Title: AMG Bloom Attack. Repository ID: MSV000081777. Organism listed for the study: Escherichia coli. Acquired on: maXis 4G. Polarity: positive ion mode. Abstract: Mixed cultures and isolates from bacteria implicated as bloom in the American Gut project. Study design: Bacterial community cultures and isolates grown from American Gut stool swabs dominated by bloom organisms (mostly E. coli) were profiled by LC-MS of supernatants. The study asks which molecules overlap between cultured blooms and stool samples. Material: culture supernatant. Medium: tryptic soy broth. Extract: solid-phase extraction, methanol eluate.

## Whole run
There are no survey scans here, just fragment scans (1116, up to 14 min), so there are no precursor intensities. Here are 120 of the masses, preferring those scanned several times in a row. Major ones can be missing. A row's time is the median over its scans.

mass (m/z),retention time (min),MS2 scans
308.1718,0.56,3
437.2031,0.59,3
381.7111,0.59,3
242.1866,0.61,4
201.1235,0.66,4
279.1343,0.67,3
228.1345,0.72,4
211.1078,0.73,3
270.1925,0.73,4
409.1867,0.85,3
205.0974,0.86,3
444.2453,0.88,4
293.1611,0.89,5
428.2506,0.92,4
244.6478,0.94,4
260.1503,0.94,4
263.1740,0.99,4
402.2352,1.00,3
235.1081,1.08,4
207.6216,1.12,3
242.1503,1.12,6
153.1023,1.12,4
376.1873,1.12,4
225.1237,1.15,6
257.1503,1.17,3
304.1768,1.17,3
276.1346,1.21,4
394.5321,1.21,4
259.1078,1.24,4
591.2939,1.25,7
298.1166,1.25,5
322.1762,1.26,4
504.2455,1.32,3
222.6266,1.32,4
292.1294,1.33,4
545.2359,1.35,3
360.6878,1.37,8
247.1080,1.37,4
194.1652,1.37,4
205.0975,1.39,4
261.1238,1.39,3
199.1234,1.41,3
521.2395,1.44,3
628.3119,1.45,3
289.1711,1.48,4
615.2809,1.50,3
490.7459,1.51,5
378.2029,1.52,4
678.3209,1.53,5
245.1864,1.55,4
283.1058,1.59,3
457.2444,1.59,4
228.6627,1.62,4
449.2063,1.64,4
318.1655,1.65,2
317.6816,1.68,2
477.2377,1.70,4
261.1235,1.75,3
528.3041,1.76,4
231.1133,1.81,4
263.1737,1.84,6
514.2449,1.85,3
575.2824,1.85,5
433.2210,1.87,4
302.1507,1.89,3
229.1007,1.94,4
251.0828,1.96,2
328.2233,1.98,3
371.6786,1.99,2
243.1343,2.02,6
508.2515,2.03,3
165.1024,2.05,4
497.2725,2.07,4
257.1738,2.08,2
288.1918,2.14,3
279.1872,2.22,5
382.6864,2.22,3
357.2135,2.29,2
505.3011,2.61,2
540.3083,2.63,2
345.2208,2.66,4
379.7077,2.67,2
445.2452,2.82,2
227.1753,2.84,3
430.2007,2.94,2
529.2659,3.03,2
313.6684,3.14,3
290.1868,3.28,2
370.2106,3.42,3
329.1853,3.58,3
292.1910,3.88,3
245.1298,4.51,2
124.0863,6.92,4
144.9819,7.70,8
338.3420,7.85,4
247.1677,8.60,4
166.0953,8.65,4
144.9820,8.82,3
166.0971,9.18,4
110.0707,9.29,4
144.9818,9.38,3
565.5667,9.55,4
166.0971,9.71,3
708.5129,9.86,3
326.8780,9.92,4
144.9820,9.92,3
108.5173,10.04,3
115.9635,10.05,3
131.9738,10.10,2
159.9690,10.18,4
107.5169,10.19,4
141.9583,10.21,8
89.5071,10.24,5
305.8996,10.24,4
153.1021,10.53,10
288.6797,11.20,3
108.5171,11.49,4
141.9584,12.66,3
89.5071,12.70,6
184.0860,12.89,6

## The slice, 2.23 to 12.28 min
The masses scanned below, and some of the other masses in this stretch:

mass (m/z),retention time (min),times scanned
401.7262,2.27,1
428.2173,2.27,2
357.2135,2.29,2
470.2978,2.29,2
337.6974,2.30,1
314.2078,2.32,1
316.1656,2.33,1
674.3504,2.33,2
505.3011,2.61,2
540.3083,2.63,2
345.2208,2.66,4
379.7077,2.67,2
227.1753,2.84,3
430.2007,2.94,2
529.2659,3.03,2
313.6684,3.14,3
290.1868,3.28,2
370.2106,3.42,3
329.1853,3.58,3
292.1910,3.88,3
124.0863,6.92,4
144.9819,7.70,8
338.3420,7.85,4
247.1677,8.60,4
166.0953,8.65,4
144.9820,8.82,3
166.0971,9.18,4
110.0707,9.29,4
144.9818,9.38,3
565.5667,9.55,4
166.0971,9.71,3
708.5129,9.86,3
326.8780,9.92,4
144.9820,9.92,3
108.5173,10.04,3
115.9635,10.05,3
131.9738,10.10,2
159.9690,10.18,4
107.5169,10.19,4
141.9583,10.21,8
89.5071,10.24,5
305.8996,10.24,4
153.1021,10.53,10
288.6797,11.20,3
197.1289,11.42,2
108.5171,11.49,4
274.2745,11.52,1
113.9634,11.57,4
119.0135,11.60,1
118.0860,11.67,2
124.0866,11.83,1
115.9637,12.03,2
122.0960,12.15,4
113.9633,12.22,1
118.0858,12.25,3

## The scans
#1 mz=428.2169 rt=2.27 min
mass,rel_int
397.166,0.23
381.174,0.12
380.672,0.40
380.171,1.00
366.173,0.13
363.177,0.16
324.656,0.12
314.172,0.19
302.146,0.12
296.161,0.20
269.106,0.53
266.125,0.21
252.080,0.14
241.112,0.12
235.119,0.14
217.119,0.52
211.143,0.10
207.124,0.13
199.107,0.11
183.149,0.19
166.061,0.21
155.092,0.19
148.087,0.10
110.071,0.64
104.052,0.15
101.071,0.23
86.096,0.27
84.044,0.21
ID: Fragments with one fitting formula: 101.071 C4H9N2O+, 86.096 C5H12N+. Possible markers: 86.096 (leucine or isoleucine immonium). Formula candidates: C23H30N3O5+, score 0.18. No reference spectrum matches.

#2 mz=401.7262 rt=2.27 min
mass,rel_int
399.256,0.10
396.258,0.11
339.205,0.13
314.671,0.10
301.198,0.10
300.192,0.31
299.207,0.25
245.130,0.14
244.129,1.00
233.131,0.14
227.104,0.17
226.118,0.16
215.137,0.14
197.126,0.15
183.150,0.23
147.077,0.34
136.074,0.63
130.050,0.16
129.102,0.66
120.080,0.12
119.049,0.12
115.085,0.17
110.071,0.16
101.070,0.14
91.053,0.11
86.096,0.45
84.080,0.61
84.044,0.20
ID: Fragments with one fitting formula: 115.085 C5H11N2O+, 101.070 C4H9N2O+, 86.096 C5H12N+, 84.080 C5H10N+. Possible markers: 86.096 (leucine or isoleucine immonium), 84.080 (lysine or pipecolate immonium). Formula: undetermined. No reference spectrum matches.

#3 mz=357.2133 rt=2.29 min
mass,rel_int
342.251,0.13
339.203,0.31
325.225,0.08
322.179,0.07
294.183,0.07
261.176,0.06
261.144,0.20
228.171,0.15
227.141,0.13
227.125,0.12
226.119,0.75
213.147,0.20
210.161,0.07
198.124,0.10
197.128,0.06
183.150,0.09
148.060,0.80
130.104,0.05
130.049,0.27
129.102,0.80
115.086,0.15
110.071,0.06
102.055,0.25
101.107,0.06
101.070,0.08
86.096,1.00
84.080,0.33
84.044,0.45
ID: Likely formula C16H28N4O5 ([M+H]+, ion C16H29N4O5+).
Assigned peaks:
- 339.203: C16H27N4O4+ (H2O lost)
- 294.183: C15H24N3O3+ (CH5NO2 lost)
- 261.144: C11H21N2O5+ (C5H8N2 lost)
- 228.171: C11H22N3O2+ (C5H7NO3 lost)
- 226.119: C10H16N3O3+ (C6H13NO2 lost)
- 210.161: C11H20N3O+ (C5H9NO4 lost)
- 198.124: C9H16N3O2+ (C7H13NO3 lost)
- 197.128: C10H17N2O2+ (C6H12N2O3 lost)
- 183.150: C10H19N2O+ (C6H10N2O4 lost)
- 148.060: C5H10NO4+
- 130.049: C5H8NO3+
- 129.102: C6H13N2O+
- 115.086: C5H11N2O+
- 110.071: C5H8N3+
- 102.055: C4H8NO2+
- 101.107: C5H13N2+
- 101.070: C4H9N2O+
- 86.096: C5H12N+
- 84.080: C5H10N+
- 84.044: C4H6NO+

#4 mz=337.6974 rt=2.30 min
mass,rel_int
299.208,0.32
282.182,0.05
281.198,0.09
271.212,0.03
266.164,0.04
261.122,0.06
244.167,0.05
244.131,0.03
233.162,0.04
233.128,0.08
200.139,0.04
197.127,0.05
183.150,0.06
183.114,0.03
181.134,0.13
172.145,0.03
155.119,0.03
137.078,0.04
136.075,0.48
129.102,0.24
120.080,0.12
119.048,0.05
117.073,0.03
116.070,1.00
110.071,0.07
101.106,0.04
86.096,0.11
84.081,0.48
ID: Fragments with one fitting formula: 116.070 C5H10NO2+, 86.096 C5H12N+, 84.081 C5H10N+. Possible markers: 84.081 (lysine or pipecolate immonium). Formula: undetermined. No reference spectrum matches.

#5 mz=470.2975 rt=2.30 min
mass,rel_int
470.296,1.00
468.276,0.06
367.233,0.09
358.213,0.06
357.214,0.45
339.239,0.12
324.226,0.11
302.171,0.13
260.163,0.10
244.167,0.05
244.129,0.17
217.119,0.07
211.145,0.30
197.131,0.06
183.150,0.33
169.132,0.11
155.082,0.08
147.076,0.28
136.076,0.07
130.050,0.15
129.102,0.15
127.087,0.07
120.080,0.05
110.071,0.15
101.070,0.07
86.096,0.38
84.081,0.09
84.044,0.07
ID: Likely formula C22H39N5O6 ([M+H]+, ion C22H40N5O6+). Likely class: Polypeptides.
Assigned peaks:
- 470.296: C22H40N5O6+ precursor
- 367.233: C18H31N4O4+ (C4H9NO2 lost)
- 358.213: C20H28N3O3+
- 339.239: C17H31N4O3+ (C5H9NO3 lost)
- 302.171: C13H24N3O5+ (C9H16N2O lost)
- 260.163: C16H22NO2+
- 244.129: C10H18N3O4+
- 217.119: C9H17N2O4+
- 211.145: C11H19N2O2+
- 197.131: C15H17+
- 183.150: C10H19N2O+
- 169.132: C9H17N2O+
- 155.082: C7H11N2O2+
- 147.076: C5H11N2O3+
- 136.076: C8H10NO+
- 130.050: C5H8NO3+
- 129.102: C6H13N2O+
- 127.087: C6H11N2O+
- 120.080: C8H10N+
- 110.071: C5H8N3+
- 101.070: C4H9N2O+
- 86.096: C5H12N+
- 84.081: C5H10N+
- 84.044: C4H6NO+

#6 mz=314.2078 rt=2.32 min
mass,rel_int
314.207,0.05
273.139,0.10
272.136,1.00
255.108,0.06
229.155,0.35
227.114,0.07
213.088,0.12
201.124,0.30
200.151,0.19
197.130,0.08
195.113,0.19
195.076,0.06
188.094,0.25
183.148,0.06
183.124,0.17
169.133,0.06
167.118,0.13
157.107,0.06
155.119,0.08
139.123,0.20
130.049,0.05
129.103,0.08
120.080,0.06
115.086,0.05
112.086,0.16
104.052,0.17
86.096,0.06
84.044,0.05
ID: Ion formula C15H28N3O4+; adduct and structure open. Likely class: Carboxylic acids and derivatives. A better scan would help confirm this.
Assigned peaks:
- 314.207: C15H28N3O4+ precursor
- 229.155: C11H21N2O3+ (C4H7NO lost)
- 213.088: C9H13N2O4+ (C6H15N lost)
- 201.124: C9H17N2O3+ (C6H11NO lost)
- 197.130: C10H17N2O2+ (C5H11NO2 lost)
- 195.113: C10H15N2O2+ (C5H13NO2 lost)
- 183.148: C10H19N2O+ (C5H9NO3 lost)
- 169.133: C9H17N2O+ (C6H11NO3 lost)
- 167.118: C9H15N2O+ (C6H13NO3 lost)
- 155.119: C8H15N2O+ (C7H13NO3 lost)
- 139.123: C8H15N2+ (C7H13NO4 lost)
- 130.049: C5H8NO3+ (C10H20N2O lost)
- 129.103: C6H13N2O+ (C9H15NO3 lost)
- 120.080: C8H10N+ (C7H18N2O4 lost)
- 115.086: C5H11N2O+ (C10H17NO3 lost)
- 112.086: C5H10N3+
- 86.096: C5H12N+
- 84.044: C4H6NO+

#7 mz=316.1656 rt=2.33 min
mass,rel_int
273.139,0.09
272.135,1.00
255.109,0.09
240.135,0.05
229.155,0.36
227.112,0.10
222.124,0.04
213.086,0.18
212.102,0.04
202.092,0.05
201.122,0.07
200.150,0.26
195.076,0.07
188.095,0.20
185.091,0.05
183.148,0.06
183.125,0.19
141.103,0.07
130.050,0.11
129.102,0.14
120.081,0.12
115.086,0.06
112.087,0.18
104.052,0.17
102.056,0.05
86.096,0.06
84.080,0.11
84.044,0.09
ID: Best ion formula, uncertain: C17H22N3O3+. This ion alone may not settle the call.

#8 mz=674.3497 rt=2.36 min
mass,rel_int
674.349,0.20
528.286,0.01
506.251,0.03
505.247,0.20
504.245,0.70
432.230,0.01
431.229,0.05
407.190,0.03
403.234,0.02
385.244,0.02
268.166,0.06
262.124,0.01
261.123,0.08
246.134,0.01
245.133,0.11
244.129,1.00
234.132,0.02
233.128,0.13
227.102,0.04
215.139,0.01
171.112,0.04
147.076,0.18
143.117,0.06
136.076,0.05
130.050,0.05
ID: Tentatively CC(N)C(=O)NC(C(=O)N1CCCC1C(=O)NC(Cc1ccc(O)cc1)C(=O)N1CCCC1C(=O)NC(CCC(N)=O)C(=O)O)C(C)C or a related isomer (C32H47N7O9, [M+H]+).
Assigned peaks:
- 674.349: C32H48N7O9+ precursor
- 268.166: C13H22N3O3+
- 261.123: C14H17N2O3+
- 233.128: C13H17N2O2+
- 171.112: C8H15N2O2+
- 147.076: C5H11N2O3+
- 143.117: C7H15N2O+
- 136.076: C8H10NO+
- 130.050: C5H8NO3+

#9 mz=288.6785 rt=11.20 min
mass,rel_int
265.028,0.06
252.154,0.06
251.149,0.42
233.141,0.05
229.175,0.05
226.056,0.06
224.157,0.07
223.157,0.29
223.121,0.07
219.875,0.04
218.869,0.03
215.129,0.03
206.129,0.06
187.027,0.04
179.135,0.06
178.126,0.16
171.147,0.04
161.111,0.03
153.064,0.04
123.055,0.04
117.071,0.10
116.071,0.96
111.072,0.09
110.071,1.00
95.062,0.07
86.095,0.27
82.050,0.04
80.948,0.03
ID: Fragments with one fitting formula: 86.095 C5H12N+. Possible markers: 86.095 (leucine or isoleucine immonium). Formula: undetermined. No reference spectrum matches.

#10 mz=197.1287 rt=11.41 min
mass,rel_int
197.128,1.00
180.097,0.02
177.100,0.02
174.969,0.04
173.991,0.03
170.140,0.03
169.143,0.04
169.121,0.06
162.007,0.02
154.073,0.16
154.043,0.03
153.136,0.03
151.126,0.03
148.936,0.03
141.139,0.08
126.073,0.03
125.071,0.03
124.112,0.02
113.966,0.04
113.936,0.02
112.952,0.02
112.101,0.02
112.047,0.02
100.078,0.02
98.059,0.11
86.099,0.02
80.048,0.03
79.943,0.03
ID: Likely formula C10H16N2O2 ([M+H]+, ion C10H17N2O2+).

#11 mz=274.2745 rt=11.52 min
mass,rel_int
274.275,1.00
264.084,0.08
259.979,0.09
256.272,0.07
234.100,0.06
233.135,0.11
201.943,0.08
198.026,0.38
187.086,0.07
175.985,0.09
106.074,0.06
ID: Best ion formula, uncertain: C16H36NO2+.

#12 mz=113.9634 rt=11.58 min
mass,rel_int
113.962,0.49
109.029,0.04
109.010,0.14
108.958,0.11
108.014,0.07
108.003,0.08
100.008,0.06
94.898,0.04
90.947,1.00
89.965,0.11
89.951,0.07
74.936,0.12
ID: Likely iron adduct ion: FeC2H4NO+. A better scan would help confirm this.

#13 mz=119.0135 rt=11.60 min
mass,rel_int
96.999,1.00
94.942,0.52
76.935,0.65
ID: Likely inorganic or metal-containing ion.

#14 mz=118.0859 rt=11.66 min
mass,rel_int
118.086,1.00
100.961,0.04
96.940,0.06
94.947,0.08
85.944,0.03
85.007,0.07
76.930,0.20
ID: Best ion formula, uncertain: C5H12NO2+.

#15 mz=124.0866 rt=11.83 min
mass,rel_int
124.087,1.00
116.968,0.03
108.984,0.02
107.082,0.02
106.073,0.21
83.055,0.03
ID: Best ion formula, uncertain: C6H10N3+.

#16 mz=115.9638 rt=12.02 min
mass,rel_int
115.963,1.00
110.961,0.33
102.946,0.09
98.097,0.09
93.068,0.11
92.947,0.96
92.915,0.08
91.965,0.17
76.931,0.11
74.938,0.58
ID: Likely inorganic or metal-containing ion.

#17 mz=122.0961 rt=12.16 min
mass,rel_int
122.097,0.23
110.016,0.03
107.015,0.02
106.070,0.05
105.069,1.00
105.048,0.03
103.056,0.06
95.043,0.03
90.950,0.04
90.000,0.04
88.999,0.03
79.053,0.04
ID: Ion formula C8H12N+; adduct and structure open. A better scan would help confirm this.
Assigned peaks:
- 122.097: C8H12N+ precursor
- 105.069: C8H9+ (NH3 lost)

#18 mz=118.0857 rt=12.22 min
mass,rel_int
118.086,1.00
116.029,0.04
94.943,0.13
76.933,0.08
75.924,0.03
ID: Ion formula C5H12NO2+; adduct and structure open. A better scan would help confirm this.

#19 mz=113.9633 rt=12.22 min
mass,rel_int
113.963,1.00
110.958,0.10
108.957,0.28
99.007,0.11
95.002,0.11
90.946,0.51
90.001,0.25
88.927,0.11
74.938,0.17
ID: Likely iron adduct ion: FeC2H4NO+. A better scan would help confirm this.

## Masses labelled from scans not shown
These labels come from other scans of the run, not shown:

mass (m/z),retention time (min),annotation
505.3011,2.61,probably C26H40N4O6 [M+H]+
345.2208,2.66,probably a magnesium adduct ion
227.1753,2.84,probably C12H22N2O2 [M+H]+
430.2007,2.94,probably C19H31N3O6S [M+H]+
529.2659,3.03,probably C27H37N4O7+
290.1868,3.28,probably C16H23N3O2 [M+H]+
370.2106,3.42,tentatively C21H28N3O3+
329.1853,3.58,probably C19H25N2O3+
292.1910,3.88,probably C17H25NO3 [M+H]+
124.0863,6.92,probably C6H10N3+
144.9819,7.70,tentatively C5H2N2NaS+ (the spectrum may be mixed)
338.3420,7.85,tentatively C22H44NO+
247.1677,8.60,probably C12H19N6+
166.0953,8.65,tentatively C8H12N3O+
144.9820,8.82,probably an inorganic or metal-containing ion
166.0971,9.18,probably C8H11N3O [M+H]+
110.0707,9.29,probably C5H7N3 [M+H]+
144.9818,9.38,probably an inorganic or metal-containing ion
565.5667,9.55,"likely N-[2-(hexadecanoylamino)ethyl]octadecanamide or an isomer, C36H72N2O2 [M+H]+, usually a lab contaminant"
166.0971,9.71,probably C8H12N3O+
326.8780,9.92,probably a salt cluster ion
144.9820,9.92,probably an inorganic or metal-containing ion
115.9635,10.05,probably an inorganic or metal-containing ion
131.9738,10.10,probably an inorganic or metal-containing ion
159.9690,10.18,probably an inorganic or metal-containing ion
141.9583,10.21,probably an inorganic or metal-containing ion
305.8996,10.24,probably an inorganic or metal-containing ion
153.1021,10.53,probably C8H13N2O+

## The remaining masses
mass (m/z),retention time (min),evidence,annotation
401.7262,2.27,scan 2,not assigned
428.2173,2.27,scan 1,not assigned
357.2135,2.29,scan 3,probably C16H28N4O5 [M+H]+
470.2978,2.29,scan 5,probably C22H39N5O6 [M+H]+
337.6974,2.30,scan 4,not assigned
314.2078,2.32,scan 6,probably C15H28N3O4+
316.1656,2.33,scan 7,tentatively C17H22N3O3+
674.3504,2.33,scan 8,"tentatively CC(N)C(=O)NC(C(=O)N1CCCC1C(=O)NC(Cc1ccc(O)cc1)C(=O)N1CCCC1C(=O)NC(CCC(N)=O)C(=O)O)C(C)C or an isomer, C32H47N7O9 [M+H]+"
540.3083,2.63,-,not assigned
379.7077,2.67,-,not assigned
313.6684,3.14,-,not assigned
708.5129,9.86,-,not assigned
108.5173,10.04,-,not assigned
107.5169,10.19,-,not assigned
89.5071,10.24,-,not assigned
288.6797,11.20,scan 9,not assigned
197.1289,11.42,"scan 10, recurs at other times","probably C10H16N2O2 [M+H]+ (perhaps background, or a peak's tail)"
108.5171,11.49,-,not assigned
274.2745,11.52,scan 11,tentatively C16H36NO2+
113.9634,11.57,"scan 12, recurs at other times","probably an iron adduct ion (perhaps background, or a peak's tail)"
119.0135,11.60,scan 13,probably an inorganic or metal-containing ion
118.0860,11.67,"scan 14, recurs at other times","tentatively C5H12NO2+ (perhaps background, or a peak's tail)"
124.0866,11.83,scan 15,tentatively C6H10N3+
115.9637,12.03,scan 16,probably an inorganic or metal-containing ion
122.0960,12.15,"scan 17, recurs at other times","probably C8H12N+ (perhaps background, or a peak's tail)"
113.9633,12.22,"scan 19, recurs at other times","probably an iron adduct ion (perhaps background, or a peak's tail)"
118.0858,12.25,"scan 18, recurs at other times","probably C5H12NO2+ (perhaps background, or a peak's tail)"